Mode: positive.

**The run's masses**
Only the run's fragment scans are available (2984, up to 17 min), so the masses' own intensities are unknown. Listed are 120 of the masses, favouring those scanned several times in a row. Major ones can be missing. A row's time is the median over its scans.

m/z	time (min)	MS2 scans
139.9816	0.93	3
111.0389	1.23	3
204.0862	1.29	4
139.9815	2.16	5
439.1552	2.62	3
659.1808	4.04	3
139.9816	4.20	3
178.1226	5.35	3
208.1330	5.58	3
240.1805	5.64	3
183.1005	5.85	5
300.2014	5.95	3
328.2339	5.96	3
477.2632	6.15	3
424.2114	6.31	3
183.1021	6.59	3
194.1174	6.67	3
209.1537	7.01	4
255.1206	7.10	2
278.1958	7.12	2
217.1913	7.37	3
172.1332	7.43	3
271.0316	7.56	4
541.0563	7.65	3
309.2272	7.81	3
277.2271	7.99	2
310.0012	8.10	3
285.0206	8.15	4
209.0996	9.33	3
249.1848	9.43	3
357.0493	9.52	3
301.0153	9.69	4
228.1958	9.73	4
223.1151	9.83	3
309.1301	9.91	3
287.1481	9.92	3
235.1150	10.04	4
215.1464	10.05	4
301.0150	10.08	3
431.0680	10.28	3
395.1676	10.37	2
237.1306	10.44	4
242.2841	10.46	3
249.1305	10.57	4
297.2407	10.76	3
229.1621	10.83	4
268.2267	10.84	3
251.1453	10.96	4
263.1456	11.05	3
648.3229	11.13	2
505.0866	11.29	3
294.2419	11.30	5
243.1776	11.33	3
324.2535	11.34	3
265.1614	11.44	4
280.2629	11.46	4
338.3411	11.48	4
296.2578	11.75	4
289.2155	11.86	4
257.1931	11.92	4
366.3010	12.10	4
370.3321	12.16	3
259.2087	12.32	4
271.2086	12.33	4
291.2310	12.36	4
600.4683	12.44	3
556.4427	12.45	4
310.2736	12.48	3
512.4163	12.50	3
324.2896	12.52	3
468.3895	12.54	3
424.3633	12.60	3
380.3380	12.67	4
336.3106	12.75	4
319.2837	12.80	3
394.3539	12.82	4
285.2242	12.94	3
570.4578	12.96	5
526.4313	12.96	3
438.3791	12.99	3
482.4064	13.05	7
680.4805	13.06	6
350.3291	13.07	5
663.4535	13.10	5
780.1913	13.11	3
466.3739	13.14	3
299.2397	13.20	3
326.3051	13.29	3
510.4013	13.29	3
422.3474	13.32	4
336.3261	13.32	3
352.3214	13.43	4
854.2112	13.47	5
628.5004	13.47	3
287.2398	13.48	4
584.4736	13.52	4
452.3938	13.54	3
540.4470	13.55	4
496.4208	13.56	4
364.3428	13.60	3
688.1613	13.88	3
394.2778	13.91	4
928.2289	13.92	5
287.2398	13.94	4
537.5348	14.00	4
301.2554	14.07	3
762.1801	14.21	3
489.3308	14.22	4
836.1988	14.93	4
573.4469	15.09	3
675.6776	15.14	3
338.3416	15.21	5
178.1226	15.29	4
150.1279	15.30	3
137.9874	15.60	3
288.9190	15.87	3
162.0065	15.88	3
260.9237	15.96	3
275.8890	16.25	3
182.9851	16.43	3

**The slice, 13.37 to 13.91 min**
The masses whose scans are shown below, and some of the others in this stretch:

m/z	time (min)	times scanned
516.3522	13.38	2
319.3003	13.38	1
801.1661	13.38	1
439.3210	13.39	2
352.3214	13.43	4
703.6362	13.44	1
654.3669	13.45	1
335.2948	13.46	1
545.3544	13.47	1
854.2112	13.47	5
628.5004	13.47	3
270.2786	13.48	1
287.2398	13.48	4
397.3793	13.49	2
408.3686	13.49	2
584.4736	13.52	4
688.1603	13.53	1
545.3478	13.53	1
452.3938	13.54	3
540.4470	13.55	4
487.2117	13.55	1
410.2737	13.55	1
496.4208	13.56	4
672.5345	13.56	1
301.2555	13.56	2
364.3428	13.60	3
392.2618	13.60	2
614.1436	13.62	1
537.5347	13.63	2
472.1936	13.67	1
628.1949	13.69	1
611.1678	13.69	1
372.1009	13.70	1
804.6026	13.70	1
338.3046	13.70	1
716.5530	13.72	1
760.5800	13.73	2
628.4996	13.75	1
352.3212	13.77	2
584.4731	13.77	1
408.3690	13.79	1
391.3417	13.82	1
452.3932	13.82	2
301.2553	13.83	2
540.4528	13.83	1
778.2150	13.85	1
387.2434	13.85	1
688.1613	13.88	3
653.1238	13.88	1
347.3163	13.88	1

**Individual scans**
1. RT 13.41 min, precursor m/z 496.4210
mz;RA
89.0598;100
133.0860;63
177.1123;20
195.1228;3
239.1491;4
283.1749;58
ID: Likely formula C26H54O7 ([M+NH4]+, ion C26H58NO7+). Likely class: Organooxygen compounds.
Annotated peaks:
- 283.1749 C12H27O7+
- 239.1491 C10H23O6+

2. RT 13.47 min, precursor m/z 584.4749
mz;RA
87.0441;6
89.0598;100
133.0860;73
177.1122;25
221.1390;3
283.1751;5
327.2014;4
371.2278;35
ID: Tentatively CCCCCCCCCCCCCCOCCOCCOCCOCCOCCOCCOCCOCCO or a related isomer (C30H62O9, [M+NH4]+). Likely class: Organooxygen compounds.
Annotated peaks:
- 371.2278 C16H35O9+
- 283.1751 C12H27O7+
- 177.1122 C8H17O4+
- 133.0860 C6H13O3+
- 89.0598 C4H9O2+
- 87.0441 C4H7O2+

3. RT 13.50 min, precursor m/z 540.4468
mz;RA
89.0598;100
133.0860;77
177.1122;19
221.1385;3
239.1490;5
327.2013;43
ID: Tentatively CCCCCCCCCCCCCCOCCOCCOCCOCCOCCOCCOCCO or a related isomer (C28H58O8, [M+NH4]+). Likely class: Organooxygen compounds.
Annotated peaks:
- 327.2013 C14H31O8+
- 239.1490 C10H23O6+

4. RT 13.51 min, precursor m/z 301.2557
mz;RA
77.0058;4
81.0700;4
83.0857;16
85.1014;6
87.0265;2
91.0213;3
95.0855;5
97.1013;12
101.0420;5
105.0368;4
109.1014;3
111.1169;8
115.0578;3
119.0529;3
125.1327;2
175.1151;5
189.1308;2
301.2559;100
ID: Likely formula C18H36OS ([M+H]+, ion C18H37OS+).
Annotated peaks:
- 301.2559 precursor
- 189.1308 C10H21OS+ (C8H16 lost)
- 175.1151 C9H19OS+ (C9H18 lost)
- 125.1327 C9H17+ (C9H20OS lost)
- 119.0529 C5H11OS+ (C13H26 lost)
- 115.0578 C6H11S+ (C12H26O lost)
- 111.1169 C8H15+ (C10H22OS lost)
- 109.1014 C8H13+
- 105.0368 C4H9OS+ (C14H28 lost)
- 101.0420 C5H9S+
- 97.1013 C7H13+
- 95.0855 C7H11+
- 91.0213 C3H7OS+
- 87.0265 C4H7S+
- 85.1014 C6H13+
- 83.0857 C6H11+
- 81.0700 C6H9+
- 77.0058 C2H5OS+

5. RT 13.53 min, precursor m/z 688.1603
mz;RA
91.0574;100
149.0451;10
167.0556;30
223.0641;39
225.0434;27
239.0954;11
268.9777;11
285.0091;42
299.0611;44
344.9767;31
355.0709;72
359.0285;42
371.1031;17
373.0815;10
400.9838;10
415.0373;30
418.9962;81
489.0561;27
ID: Likely siloxane background ion.

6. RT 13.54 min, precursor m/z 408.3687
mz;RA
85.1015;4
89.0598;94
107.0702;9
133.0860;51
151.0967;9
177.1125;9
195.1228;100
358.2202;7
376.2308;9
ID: Tentatively 2-[2-[2-(2-tetradecoxyethoxy)ethoxy]ethoxy]ethanol, CCCCCCCCCCCCCCOCCOCCOCCOCCO or a related isomer (C22H46O5, [M+NH4]+). Likely class: Organooxygen compounds.
Annotated peaks:
- 195.1228 C8H19O5+
- 151.0967 C6H15O4+
- 107.0702 C4H11O3+

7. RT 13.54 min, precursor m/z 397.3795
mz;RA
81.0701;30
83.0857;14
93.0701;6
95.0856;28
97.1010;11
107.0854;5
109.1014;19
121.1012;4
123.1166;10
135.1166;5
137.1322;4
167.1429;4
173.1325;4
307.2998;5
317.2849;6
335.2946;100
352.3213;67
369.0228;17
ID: Candidate ion formulas, none certain: C24H49N2O2+, score 0.13. Precursor loses C2H7N to 352.3213. Fragments with one fitting formula: 135.1166 C10H15+, 123.1166 C9H15+, 109.1014 C8H13+, 107.0854 C8H11+, 97.1010 C7H13+, 95.0856 C7H11+, 93.0701 C7H9+, 83.0857 C6H11+, 81.0701 C6H9+.

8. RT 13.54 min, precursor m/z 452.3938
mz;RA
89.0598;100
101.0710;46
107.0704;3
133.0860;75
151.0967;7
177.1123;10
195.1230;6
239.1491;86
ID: Tentatively CCCCCCCCCCCCCCOCCOCCOCCOCCOCCO or a related isomer (C24H50O6, [M+NH4]+). Likely class: Organooxygen compounds.
Annotated peaks:
- 239.1491 C10H23O6+
- 195.1230 C8H19O5+
- 151.0967 C6H15O4+

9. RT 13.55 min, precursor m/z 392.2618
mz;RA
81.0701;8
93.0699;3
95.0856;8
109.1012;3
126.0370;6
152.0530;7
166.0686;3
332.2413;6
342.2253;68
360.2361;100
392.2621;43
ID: Best ion formula, uncertain: C23H38NO2S+.
Annotated peaks:
- 392.2621 precursor
- 360.2361 C22H34NOS+ (CH4O lost)
- 342.2253 C22H32NS+
- 332.2413 C21H34NS+ (C2H4O2 lost)
- 152.0530 C8H10NS+
- 126.0370 C6H8NS+
- 95.0856 C7H11+
- 81.0701 C6H9+

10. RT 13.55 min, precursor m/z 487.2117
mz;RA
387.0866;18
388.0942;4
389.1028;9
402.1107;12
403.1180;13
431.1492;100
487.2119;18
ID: Candidate ion formulas, none certain: C30H31O6+, score 0.63. The first would be C30H30O6 as [M+H]+. Assuming C30H31O6+: fragments: 431.1492 C26H23O6+, 403.1180 C24H19O6+, 389.1028 C23H17O6+, 387.0866 C23H15O6+. Precursor loses C4H8 to 431.1492.

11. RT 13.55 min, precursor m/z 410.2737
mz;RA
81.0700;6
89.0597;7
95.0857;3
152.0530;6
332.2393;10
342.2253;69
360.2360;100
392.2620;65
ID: Likely formula C23H39NO3S ([M+H]+, ion C23H40NO3S+).
Annotated peaks:
- 392.2620 C23H38NO2S+ (H2O lost)
- 360.2360 C22H34NOS+
- 342.2253 C22H32NS+
- 332.2393 C21H34NS+ (C2H6O3 lost)
- 152.0530 C8H10NS+
- 81.0700 C6H9+

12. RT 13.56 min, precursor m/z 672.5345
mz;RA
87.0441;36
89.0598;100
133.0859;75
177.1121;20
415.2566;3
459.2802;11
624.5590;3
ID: Fragments with one fitting formula: 89.0598 C4H9O2+, 87.0441 C4H7O2+. Possible markers: 89.0598 (polyethylene glycol unit).

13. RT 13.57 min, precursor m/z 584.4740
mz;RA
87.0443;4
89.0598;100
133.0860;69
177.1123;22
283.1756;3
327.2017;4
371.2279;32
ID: Tentatively CCCCCCCCCCCCCCOCCOCCOCCOCCOCCOCCOCCOCCO or a related isomer (C30H62O9, [M+NH4]+). Likely class: Organooxygen compounds.
Annotated peaks:
- 371.2279 C16H35O9+
- 177.1123 C8H17O4+
- 133.0860 C6H13O3+
- 89.0598 C4H9O2+
- 87.0443 C4H7O2+

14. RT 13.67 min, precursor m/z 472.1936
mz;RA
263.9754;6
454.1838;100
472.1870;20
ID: Candidate ion formulas, none certain: C23H31NNaO8+, score 0.62; C18H35NO11P+, score 0.30. The first would be C23H31NO8 as [M+Na]+. Precursor loses H2O to 454.1838.

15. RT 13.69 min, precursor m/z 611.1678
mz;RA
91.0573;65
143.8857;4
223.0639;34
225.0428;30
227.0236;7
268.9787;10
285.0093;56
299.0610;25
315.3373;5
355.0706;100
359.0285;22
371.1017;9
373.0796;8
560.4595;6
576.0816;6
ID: Likely siloxane background ion.

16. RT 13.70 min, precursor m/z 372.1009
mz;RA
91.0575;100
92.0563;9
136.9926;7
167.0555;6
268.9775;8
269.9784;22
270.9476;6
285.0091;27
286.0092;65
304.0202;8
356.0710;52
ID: Candidate ion formulas, none certain: C18H18N3O4S+, score 0.50. The first would be C18H17N3O4S as [M+H]+. Assuming C18H18N3O4S+: fragment formulas: 356.0710 C17H14N3O4S+, 91.0575 C4H11S+.

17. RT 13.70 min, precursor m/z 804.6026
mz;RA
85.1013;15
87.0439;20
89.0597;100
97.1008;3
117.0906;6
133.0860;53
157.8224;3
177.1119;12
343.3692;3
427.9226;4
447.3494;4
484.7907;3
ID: Likely formula C40H82O14 ([M+NH4]+, ion C40H86NO14+). Likely class: Organooxygen compounds.
Structure candidates for C40H82O14 [M+NH4]+, most likely first:
- CCCCCCCCCCCCCCOCCOCCOCCOCCOCCOCCOCCOCCOCCOCCOCCOCCOCCO: 0.49
- other: 0.51
Annotated peaks:
- 177.1119 C8H17O4+
- 133.0860 C6H13O3+
- 117.0906 C6H13O2+
- 89.0597 C4H9O2+
- 87.0439 C4H7O2+
- 85.1013 C6H13+

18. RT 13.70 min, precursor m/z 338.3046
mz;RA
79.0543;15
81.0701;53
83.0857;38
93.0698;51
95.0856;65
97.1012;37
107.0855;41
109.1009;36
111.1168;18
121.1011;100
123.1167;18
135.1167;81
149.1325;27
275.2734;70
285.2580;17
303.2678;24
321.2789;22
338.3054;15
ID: Ion formula C21H40NO2+; adduct and structure open.
Annotated peaks:
- 338.3054 precursor
- 321.2789 C21H37O2+ (NH3 lost)
- 303.2678 C21H35O+ (H2O + NH3 lost)
- 285.2580 C21H33+ (2 H2O + NH3 lost)
- 275.2734 C20H35+ (CH5NO2 lost)
- 149.1325 C11H17+ (C10H23NO2 lost)
- 135.1167 C10H15+
- 123.1167 C9H15+
- 121.1011 C9H13+
- 111.1168 C8H15+
- 109.1009 C8H13+
- 107.0855 C8H11+
- 97.1012 C7H13+
- 95.0856 C7H11+
- 93.0698 C7H9+
- 83.0857 C6H11+
- 81.0701 C6H9+
- 79.0543 C6H7+

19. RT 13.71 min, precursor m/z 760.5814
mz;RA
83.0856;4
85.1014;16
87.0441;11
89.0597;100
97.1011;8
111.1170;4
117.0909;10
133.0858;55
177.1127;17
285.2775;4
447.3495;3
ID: Likely formula C38H78O13 ([M+NH4]+, ion C38H82NO13+). Likely class: Organooxygen compounds.
Annotated peaks:
- 177.1127 C8H17O4+
- 133.0858 C6H13O3+
- 117.0909 C6H13O2+
- 111.1170 C8H15+
- 97.1011 C7H13+
- 89.0597 C4H9O2+
- 87.0441 C4H7O2+
- 85.1014 C6H13+
- 83.0856 C6H11+

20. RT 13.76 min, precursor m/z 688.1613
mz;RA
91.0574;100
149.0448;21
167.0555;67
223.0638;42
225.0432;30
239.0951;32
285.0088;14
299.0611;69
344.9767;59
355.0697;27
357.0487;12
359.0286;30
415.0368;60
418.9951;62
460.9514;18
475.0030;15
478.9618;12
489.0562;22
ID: Likely siloxane background ion.

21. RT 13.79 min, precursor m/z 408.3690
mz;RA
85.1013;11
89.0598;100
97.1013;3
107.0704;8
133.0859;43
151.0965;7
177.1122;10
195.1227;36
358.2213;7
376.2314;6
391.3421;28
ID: Tentatively 2-[2-[2-(2-tetradecoxyethoxy)ethoxy]ethoxy]ethanol, CCCCCCCCCCCCCCOCCOCCOCCOCCO or a related isomer (C22H46O5, [M+NH4]+). Likely class: Organooxygen compounds.
Annotated peaks:
- 391.3421 C22H47O5+ (NH3 lost)
- 195.1227 C8H19O5+
- 151.0965 C6H15O4+
- 107.0704 C4H11O3+
- 85.1013 C6H13+

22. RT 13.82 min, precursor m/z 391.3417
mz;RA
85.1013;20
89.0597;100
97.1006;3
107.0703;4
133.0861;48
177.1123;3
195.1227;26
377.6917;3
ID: Appears at about the same time as scan 21, and together they fit one molecule, C22H46O5, as [M+NH4]+ there and [M+H]+ here. So this ion is probably C22H47O5+.
Annotated peaks:
- 195.1227 C8H19O5+ (C14H28 lost)
- 107.0703 C4H11O3+
- 85.1013 C6H13+

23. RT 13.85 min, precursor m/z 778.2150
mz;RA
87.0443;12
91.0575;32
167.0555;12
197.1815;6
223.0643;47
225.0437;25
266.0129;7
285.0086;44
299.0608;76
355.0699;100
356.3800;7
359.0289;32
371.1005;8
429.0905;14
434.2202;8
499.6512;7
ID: Likely siloxane background ion.

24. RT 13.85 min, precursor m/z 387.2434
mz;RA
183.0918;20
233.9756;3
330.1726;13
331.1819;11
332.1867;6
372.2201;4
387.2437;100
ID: Ion formula C26H31N2O+; adduct and structure open.
Structure candidates for C26H30N2O [M+H]+, most likely first:
- CC(C)(C)C1=CC(=Nc2ccc(Nc3ccccc3)cc2)C=C(C(C)(C)C)C1=O: 0.18
- other: 0.82
Annotated peaks:
- 387.2437 precursor
- 372.2201 C25H28N2O+•
- 332.1867 C22H24N2O+•
- 331.1819 C22H23N2O+ (C4H8 lost)
- 330.1726 C22H22N2O+•
- 183.0918 C12H11N2+

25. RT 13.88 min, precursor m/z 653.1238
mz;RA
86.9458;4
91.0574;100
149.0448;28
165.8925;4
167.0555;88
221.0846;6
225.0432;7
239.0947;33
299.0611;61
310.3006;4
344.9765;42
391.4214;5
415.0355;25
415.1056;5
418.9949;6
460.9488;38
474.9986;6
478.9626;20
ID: Likely siloxane background ion.

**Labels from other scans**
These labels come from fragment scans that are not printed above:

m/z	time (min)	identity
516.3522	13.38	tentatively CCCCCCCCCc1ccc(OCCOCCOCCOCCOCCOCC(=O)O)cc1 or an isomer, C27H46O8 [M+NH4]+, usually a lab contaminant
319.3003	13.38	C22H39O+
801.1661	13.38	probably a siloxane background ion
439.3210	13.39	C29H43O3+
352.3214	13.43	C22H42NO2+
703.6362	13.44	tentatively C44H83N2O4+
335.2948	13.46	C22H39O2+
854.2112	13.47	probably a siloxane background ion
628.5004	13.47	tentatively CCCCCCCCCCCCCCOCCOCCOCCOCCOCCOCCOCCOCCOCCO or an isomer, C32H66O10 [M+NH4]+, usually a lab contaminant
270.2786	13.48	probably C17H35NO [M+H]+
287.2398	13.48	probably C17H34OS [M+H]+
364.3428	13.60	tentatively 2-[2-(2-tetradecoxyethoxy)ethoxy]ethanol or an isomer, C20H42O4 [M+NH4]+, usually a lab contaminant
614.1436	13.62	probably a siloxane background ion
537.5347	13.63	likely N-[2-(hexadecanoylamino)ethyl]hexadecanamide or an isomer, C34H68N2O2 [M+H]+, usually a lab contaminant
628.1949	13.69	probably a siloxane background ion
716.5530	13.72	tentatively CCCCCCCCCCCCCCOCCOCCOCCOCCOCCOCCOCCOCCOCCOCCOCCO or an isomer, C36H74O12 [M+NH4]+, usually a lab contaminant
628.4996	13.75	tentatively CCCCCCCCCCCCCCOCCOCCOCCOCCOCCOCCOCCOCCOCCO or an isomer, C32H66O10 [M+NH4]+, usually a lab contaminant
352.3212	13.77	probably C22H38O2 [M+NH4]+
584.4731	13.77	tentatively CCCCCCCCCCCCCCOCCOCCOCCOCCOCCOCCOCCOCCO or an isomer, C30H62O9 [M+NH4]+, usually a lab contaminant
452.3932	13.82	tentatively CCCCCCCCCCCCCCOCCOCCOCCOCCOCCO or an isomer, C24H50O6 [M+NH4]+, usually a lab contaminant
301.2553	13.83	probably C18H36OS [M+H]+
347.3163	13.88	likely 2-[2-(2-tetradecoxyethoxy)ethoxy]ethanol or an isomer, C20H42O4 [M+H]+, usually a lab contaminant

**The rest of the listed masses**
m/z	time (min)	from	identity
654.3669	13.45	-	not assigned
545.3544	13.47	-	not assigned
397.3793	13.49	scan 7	not assigned
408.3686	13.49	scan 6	tentatively 2-[2-[2-(2-tetradecoxyethoxy)ethoxy]ethoxy]ethanol or an isomer, C22H46O5 [M+NH4]+, usually a lab contaminant
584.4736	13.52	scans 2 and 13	tentatively CCCCCCCCCCCCCCOCCOCCOCCOCCOCCOCCOCCOCCO or an isomer, C30H62O9 [M+NH4]+, usually a lab contaminant
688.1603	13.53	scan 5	probably a siloxane background ion
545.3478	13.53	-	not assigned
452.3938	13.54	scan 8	tentatively CCCCCCCCCCCCCCOCCOCCOCCOCCOCCO or an isomer, C24H50O6 [M+NH4]+, usually a lab contaminant
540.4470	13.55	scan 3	tentatively CCCCCCCCCCCCCCOCCOCCOCCOCCOCCOCCOCCO or an isomer, C28H58O8 [M+NH4]+, usually a lab contaminant
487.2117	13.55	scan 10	not assigned
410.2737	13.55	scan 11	probably C23H39NO3S [M+H]+
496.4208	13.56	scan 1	probably C26H54O7 [M+NH4]+, in a PEG-type series, so probably a contaminant
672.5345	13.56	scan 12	not assigned
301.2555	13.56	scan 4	probably C18H36OS [M+H]+
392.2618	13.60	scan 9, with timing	probably [M+H-H2O]+ of the molecule that gives 410.2737 (C23H39NO3S)
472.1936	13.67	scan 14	not assigned
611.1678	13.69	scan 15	probably a siloxane background ion
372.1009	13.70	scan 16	not assigned
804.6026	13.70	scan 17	probably C40H82O14 [M+NH4]+
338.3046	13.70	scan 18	C21H40NO2+
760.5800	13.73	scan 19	probably C38H78O13 [M+NH4]+
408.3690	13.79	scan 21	tentatively 2-[2-[2-(2-tetradecoxyethoxy)ethoxy]ethoxy]ethanol or an isomer, C22H46O5 [M+NH4]+, usually a lab contaminant
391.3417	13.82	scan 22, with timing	probably [M+H]+ of the molecule that gives 408.3690 (C22H46O5), usually a lab contaminant
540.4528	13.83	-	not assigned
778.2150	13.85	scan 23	probably a siloxane background ion
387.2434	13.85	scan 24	C26H31N2O+
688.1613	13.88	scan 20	probably a siloxane background ion
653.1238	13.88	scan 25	probably a siloxane background ion

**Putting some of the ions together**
- At 13.55 min, 2 masses probably come from one molecule, C23H39NO3S: 410.2737 [M+H]+ and 392.2618 [M+H-H2O]+.
- At 13.79 min, 2 masses probably come from one molecule, tentatively 2-[2-[2-(2-tetradecoxyethoxy)ethoxy]ethoxy]ethanol or an isomer (C22H46O5), usually a lab contaminant: 408.3690 [M+NH4]+ and 391.3417 [M+H]+.